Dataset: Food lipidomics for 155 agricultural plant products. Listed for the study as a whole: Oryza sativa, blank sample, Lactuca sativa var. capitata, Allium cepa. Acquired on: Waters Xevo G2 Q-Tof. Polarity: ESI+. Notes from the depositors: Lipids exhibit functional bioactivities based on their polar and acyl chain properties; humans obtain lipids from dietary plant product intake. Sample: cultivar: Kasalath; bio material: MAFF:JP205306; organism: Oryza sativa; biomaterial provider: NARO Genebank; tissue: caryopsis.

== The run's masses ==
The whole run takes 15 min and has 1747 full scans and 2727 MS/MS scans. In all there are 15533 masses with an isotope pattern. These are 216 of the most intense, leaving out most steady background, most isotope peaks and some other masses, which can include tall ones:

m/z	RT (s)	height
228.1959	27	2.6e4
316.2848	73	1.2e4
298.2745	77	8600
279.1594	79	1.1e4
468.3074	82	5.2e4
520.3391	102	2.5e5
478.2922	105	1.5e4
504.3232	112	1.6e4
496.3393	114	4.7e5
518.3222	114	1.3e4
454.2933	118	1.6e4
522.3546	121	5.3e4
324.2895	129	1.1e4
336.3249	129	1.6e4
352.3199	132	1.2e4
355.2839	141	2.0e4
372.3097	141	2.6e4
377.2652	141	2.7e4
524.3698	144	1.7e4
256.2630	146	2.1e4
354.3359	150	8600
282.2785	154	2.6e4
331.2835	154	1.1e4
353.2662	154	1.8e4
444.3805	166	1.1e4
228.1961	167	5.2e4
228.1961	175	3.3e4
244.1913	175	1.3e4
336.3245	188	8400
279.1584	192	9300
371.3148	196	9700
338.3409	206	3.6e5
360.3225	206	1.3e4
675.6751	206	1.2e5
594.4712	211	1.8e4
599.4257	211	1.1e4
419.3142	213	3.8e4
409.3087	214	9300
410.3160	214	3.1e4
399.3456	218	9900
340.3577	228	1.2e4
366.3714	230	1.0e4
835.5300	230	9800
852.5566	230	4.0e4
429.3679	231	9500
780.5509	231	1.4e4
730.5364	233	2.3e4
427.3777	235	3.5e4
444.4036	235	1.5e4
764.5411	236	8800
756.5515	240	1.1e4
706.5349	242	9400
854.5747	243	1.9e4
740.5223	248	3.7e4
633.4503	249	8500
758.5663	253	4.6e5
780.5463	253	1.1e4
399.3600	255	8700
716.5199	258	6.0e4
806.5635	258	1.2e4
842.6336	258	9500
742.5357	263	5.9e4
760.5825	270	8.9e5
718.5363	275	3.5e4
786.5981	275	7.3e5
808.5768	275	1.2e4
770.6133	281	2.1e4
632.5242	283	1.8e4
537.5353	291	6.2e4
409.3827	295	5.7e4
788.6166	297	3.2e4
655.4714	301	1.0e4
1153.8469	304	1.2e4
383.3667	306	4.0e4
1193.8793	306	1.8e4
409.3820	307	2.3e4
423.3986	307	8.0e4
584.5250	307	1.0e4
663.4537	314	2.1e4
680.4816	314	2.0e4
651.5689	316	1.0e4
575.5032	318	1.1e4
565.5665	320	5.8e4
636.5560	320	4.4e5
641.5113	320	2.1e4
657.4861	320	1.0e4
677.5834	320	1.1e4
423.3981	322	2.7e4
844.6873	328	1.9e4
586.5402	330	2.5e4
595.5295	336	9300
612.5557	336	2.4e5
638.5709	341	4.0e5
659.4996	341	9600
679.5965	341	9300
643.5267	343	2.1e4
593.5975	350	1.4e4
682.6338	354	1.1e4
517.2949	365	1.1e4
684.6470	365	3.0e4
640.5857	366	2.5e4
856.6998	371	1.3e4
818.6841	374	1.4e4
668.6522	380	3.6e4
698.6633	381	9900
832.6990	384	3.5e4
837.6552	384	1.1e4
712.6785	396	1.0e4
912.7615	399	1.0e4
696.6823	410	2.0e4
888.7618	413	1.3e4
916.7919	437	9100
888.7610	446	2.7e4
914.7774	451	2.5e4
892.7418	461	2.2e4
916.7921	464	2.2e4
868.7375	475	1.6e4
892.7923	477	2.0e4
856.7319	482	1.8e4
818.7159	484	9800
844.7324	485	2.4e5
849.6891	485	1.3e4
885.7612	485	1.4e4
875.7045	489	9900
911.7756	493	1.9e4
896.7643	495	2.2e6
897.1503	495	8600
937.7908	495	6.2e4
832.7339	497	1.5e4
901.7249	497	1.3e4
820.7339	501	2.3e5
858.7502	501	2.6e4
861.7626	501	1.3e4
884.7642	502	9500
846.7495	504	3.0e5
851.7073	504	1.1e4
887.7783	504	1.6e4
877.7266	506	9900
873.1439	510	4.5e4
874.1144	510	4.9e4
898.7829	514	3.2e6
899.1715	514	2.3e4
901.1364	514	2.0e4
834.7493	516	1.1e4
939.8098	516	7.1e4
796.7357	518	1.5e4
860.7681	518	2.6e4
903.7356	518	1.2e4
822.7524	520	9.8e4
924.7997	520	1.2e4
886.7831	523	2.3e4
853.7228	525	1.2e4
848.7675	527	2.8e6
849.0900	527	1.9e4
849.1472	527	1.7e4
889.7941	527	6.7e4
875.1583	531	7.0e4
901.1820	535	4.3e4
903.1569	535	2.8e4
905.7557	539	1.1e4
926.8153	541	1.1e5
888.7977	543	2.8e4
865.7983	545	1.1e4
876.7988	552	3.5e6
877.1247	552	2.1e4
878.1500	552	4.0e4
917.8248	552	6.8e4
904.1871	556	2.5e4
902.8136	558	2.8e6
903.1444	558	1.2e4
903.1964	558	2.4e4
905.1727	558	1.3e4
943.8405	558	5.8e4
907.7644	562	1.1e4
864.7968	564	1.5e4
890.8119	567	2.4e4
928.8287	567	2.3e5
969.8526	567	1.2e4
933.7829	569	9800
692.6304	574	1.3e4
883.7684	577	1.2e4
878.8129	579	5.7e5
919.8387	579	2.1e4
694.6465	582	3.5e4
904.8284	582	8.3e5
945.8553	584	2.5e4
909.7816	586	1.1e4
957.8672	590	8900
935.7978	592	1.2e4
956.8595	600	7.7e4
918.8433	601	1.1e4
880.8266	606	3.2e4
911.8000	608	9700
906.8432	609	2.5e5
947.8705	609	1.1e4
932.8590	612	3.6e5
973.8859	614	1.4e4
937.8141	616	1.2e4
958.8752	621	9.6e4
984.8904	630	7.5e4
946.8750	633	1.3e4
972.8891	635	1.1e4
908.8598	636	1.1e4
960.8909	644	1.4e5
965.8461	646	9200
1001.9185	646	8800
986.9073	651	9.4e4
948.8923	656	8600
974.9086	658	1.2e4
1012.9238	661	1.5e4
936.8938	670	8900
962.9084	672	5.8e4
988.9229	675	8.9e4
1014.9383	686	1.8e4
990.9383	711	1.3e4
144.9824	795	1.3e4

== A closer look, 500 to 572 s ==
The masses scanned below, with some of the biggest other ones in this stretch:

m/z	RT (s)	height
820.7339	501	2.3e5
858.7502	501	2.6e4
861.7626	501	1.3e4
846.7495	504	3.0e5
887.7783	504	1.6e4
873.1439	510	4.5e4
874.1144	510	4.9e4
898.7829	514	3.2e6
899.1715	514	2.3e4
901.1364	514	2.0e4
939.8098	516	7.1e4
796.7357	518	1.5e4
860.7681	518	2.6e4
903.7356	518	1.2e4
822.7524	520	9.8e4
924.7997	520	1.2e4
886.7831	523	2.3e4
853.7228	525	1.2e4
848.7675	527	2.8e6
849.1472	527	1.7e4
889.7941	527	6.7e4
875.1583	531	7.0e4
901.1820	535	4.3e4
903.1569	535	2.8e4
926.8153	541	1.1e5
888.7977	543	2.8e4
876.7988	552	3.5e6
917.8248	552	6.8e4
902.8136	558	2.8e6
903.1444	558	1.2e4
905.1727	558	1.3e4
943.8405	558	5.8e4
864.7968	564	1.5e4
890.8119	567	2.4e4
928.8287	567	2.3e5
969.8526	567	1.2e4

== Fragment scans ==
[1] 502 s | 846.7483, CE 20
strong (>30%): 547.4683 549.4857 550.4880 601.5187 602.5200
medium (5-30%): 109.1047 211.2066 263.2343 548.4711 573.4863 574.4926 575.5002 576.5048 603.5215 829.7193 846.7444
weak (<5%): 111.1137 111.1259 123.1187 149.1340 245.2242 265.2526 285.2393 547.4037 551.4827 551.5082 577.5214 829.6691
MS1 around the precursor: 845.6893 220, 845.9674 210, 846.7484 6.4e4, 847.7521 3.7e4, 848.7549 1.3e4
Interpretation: Composition C53H100NO6+; not identified further. Class: Glycerolipids.
Peaks: 211.2066 = C14H27O+; 547.4683 = C35H63O4+; 549.4857 = C35H65O4+; 573.4863 = C37H65O4+; 574.4926 = C37H66O4+•; 575.5002 = C37H67O4+; 601.5187 = C39H69O4+

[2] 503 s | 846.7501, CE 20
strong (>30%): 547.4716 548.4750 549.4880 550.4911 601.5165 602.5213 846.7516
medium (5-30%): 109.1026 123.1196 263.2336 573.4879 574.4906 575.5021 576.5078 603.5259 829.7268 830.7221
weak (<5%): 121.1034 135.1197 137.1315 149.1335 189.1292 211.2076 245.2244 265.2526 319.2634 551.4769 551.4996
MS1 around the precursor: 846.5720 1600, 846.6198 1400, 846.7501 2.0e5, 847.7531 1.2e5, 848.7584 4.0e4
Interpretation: Lipid: TG 50:3 (C53H96O6, [M+NH4]+).
Peaks: 547.4716 = C35H63O4+; 549.4880 = C35H65O4+; 551.4996 = C35H67O4+; 573.4879 = C37H65O4+; 575.5021 = C37H67O4+; 576.5078 = C37H68O4+•; 601.5165 = C39H69O4+; 829.7268 = C53H97O6+ (NH3 lost); 830.7221 = C52H96NO6+ (CH4 lost); 846.7516 = precursor

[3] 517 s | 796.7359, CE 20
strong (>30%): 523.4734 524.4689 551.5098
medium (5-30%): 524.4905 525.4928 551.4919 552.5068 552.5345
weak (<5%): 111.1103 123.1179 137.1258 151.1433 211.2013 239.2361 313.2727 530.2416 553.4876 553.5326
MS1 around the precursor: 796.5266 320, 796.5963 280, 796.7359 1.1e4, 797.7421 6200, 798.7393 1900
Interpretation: Composition C49H98NO6+; not identified further. Class: Glycerolipids. A better scan would help confirm this.
Peaks: 523.4734 = C33H63O4+; 524.4689 = C32H62NO4+; 552.5345 = C35H70NO3+

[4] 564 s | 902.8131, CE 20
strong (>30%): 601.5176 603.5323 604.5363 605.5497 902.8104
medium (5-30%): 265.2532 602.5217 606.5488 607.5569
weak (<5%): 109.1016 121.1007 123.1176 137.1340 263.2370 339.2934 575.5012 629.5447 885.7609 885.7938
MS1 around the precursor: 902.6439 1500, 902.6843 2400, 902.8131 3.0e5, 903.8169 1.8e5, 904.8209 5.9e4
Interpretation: Composition C57H108NO6+; not identified further. Class: Glycerolipids.
Peaks: 263.2370 = C18H31O+; 265.2532 = C18H33O+; 575.5012 = C37H67O4+; 601.5176 = C39H69O4+; 603.5323 = C39H71O4+; 605.5497 = C39H73O4+; 606.5488 = C38H72NO4+; 885.7938 = C57H105O6+ (NH3 lost); 902.8104 = precursor

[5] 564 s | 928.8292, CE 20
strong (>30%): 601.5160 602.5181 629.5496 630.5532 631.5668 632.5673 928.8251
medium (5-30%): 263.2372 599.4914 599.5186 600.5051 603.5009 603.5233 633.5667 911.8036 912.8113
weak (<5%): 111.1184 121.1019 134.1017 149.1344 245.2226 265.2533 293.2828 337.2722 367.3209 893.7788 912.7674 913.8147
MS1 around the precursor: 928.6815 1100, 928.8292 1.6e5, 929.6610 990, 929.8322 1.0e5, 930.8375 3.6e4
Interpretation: Composition C59H110NO6+; not identified further. Class: Glycerolipids.
Peaks: 263.2372 = C18H31O+; 601.5160 = C39H69O4+; 603.5009 = C38H67O5+; 629.5496 = C41H73O4+; 631.5668 = C41H75O4+; 633.5667 = C40H75NO4+•; 911.8036 = C59H107O6+ (NH3 lost); 928.8251 = precursor

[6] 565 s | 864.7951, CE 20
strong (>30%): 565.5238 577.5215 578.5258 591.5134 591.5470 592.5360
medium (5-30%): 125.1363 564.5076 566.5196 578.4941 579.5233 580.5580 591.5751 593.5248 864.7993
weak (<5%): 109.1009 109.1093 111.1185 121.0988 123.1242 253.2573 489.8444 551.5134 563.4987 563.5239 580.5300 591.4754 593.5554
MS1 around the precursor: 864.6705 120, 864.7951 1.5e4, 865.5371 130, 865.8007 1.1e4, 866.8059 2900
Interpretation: Level 3: TG 51:1 | C54H102O6 | [M+NH4]+.
Peaks: 109.1009 = C8H13+; 577.5215 = C37H69O4+; 578.4941 = C36H66O5+•; 591.5751 = C39H75O3+; 864.7993 = precursor

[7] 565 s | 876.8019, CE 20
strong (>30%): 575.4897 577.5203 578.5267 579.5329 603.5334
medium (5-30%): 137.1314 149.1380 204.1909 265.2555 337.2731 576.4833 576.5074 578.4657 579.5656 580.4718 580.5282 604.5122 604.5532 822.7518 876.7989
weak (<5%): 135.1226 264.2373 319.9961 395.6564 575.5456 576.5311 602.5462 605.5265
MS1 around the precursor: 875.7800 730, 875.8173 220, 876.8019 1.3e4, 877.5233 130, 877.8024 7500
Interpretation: Composition C55H106NO6+; not identified further. Class: Glycerolipids.
Peaks: 137.1314 = C10H17+; 337.2731 = C21H37O3+; 575.4897 = C36H65NO4+•; 577.5203 = C37H69O4+; 579.5329 = C37H71O4+; 580.5282 = C36H70NO4+; 603.5334 = C39H71O4+; 604.5532 = C35H74NO6+; 822.7518 = C51H100NO6+ (C4H6 lost); 876.7989 = precursor

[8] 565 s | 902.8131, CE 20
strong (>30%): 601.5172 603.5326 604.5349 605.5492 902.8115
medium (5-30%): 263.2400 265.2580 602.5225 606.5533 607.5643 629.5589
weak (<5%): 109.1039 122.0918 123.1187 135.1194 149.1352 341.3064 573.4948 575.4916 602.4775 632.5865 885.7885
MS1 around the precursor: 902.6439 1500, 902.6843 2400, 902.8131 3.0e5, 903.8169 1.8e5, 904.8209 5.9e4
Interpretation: [M+NH4]+ of TG 54:3, C57H104O6 (rule-based lipid annotation). Sum composition; the individual chains are not resolved.
Peaks: 601.5172 = C39H69O4+; 603.5326 = C39H71O4+; 605.5492 = C39H73O4+; 607.5643 = C39H75O4+; 885.7885 = C57H105O6+ (NH3 lost); 902.8115 = precursor

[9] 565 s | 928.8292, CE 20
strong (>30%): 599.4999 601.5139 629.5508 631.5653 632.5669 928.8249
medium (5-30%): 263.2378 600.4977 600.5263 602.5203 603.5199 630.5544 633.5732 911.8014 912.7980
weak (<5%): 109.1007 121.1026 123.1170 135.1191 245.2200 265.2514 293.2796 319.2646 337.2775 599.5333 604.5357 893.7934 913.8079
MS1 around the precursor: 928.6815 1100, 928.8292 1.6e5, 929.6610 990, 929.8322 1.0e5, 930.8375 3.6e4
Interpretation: [M+NH4]+ of TG 56:4, C59H106O6 (rule-based lipid annotation).
Peaks: 109.1007 = C8H13+; 263.2378 = C18H31O+; 599.4999 = C39H67O4+; 600.4977 = C38H66NO4+; 629.5508 = C41H73O4+; 631.5653 = C41H75O4+; 911.8014 = C59H107O6+ (NH3 lost); 912.7980 = C58H106NO6+ (CH4 lost); 928.8249 = precursor

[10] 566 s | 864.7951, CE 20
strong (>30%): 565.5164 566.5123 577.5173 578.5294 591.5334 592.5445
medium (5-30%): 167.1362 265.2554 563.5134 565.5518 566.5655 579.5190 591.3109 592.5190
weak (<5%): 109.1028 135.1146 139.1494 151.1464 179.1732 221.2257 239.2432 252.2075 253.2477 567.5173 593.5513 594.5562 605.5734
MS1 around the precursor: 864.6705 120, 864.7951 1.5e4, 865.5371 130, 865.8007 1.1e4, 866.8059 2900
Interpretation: Composition C54H106NO6+; not identified further.
Peaks: 139.1494 = C10H19+; 565.5164 = C36H69O4+; 565.5518 = C37H73O3+; 566.5123 = C35H68NO4+; 577.5173 = C37H69O4+; 591.5334 = C38H71O4+; 593.5513 = C38H73O4+

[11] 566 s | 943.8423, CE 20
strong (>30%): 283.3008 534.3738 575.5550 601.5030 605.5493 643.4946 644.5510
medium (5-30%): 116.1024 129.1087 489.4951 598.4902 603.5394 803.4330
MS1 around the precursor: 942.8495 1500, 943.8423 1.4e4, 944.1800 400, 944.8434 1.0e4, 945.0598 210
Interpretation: Composition C59H111N2O6+; not identified further. This ion alone may not settle the call.
Peaks: 283.3008 = C19H39O+; 575.5550 = C37H71N2O2+; 601.5030 = C38H67NO4+•; 603.5394 = C39H71O4+; 644.5510 = C40H72N2O4+•

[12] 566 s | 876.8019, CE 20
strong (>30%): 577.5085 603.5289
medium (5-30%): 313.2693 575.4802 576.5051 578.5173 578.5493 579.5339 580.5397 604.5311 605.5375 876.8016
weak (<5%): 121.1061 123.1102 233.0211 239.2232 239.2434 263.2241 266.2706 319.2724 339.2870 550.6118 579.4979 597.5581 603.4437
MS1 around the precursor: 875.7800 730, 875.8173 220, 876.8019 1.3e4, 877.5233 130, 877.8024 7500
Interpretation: Composition C55H106NO6+; not identified further. Class: Glycerolipids.
Peaks: 577.5085 = C36H67NO4+•; 578.5173 = C36H68NO4+; 578.5493 = C37H72NO3+; 579.5339 = C37H71O4+; 876.8016 = precursor

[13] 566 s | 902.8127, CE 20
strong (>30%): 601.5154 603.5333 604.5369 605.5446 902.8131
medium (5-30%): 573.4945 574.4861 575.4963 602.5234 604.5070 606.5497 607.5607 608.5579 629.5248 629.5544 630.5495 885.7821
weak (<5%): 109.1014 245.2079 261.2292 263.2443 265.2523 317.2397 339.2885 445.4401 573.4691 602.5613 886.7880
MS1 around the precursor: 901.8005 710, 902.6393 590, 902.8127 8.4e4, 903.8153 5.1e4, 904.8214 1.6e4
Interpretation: Composition C57H108NO6+; not identified further. Class: Glycerolipids.
Peaks: 109.1014 = C8H13+; 574.4861 = C36H64NO4+; 601.5154 = C39H69O4+; 602.5234 = C39H70O4+•; 603.5333 = C39H71O4+; 604.5070 = C38H68O5+•; 608.5579 = C38H74NO4+; 629.5544 = C41H73O4+; 630.5495 = C40H72NO4+; 886.7880 = C56H104NO6+ (CH4 lost); 902.8131 = precursor

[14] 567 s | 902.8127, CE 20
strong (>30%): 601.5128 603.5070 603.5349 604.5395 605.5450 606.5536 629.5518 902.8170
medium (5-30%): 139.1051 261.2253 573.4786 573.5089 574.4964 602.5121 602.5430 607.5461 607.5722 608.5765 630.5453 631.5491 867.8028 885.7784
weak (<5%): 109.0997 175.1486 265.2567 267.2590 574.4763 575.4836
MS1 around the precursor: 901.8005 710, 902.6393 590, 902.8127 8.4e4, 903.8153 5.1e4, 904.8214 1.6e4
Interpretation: Composition C57H108NO6+; not identified further. Class: Glycerolipids.
Peaks: 175.1486 = C13H19+; 573.4786 = C36H63NO4+•; 573.5089 = C34H69O6+; 602.5121 = C38H68NO4+; 603.5349 = C39H71O4+; 604.5395 = C39H72O4+•; 629.5518 = C41H73O4+; 630.5453 = C40H72NO4+; 631.5491 = C40H73NO4+•; 902.8170 = precursor

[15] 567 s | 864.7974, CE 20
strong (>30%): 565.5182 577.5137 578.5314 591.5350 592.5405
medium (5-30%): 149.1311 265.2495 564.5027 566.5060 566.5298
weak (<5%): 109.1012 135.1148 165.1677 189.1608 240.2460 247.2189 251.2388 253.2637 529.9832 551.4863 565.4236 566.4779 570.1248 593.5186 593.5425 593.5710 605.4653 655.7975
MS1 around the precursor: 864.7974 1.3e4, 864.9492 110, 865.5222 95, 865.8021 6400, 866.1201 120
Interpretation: Level 3: TG 51:1 | C54H102O6 | [M+NH4]+.
Peaks: 564.5027 = C35H66NO4+; 565.5182 = C36H69O4+; 591.5350 = C38H71O4+

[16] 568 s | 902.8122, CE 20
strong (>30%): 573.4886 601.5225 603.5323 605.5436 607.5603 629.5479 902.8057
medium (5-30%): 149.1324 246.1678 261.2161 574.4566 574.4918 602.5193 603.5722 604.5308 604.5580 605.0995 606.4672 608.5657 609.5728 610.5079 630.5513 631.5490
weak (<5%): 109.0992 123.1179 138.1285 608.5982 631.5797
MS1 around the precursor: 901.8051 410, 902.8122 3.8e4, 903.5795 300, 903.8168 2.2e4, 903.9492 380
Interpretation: Precursor ion composition C57H108NO6+; no structure assigned.
Peaks: 123.1179 = C9H15+; 138.1285 = C9H16N+; 149.1324 = C11H17+; 573.4886 = C37H65O4+; 601.5225 = C39H69O4+; 603.5323 = C39H71O4+; 603.5722 = C40H75O3+; 604.5308 = C38H70NO4+; 608.5657 = C38H74NO4+; 608.5982 = C39H78NO3+; 610.5079 = C36H68NO6+; 629.5479 = C41H73O4+

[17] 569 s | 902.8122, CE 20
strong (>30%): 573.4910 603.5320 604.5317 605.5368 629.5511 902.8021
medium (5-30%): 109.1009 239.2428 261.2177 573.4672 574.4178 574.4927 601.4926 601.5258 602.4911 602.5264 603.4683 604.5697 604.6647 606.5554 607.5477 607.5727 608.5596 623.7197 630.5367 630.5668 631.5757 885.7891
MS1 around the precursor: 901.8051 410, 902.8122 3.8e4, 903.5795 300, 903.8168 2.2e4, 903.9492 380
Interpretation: Composition C57H108NO6+; not identified further. Class: Glycerolipids.
Peaks: 109.1009 = C8H13+; 573.4910 = C37H65O4+; 574.4927 = C37H66O4+•; 602.4911 = C38H66O5+•; 603.5320 = C39H71O4+; 604.5317 = C38H70NO4+; 604.5697 = C39H74NO3+; 605.5368 = C38H71NO4+•; 608.5596 = C38H74NO4+; 629.5511 = C41H73O4+; 630.5668 = C37H76NO6+; 885.7891 = C57H105O6+ (NH3 lost)

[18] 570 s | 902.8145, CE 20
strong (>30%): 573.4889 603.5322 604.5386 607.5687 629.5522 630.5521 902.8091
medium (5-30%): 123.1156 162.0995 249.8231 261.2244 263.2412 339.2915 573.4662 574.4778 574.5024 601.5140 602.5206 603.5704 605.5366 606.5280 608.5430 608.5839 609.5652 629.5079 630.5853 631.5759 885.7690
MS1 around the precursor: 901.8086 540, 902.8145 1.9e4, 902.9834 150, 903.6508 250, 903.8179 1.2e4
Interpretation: The ion is best explained as C57H108NO6+.
Peaks: 123.1156 = C9H15+; 573.4889 = C37H65O4+; 574.5024 = C33H68NO6+; 603.5322 = C39H71O4+; 603.5704 = C40H75O3+; 604.5386 = C39H72O4+•; 607.5687 = C39H75O4+; 629.5522 = C41H73O4+; 630.5853 = C41H76NO3+; 902.8091 = precursor

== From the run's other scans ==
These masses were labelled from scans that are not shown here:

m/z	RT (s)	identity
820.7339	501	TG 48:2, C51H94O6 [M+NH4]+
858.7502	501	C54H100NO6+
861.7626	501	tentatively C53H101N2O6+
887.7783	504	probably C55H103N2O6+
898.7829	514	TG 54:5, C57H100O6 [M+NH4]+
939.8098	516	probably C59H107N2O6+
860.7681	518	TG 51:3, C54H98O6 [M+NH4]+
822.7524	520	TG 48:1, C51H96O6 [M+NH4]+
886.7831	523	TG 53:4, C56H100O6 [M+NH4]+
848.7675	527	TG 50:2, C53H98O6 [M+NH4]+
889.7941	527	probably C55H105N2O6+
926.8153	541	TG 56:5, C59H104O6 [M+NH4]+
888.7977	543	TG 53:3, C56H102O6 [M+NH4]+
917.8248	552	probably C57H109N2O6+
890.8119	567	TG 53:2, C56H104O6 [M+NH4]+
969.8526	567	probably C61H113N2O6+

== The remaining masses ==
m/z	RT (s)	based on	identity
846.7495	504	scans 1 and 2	TG 50:3, C53H96O6 [M+NH4]+
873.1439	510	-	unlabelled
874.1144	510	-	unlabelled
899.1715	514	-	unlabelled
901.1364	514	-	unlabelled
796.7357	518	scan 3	probably C49H98NO6+
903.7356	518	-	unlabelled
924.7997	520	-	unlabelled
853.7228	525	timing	probably [M+Na]+ of the molecule that gives 848.7675 (TG 50:2)
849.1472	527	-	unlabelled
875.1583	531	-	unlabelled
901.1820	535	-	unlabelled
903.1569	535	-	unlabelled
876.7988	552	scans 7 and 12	C55H106NO6+
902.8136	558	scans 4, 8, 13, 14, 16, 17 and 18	TG 54:3, C57H104O6 [M+NH4]+
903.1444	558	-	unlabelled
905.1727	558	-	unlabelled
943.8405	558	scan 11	probably C59H111N2O6+
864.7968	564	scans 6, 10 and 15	TG 51:1, C54H102O6 [M+NH4]+
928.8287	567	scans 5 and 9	TG 56:4, C59H106O6 [M+NH4]+

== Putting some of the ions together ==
- At 527 s, 2 masses probably come from one molecule, TG 50:2 (C53H98O6): 848.7675 [M+NH4]+ and 853.7228 [M+Na]+.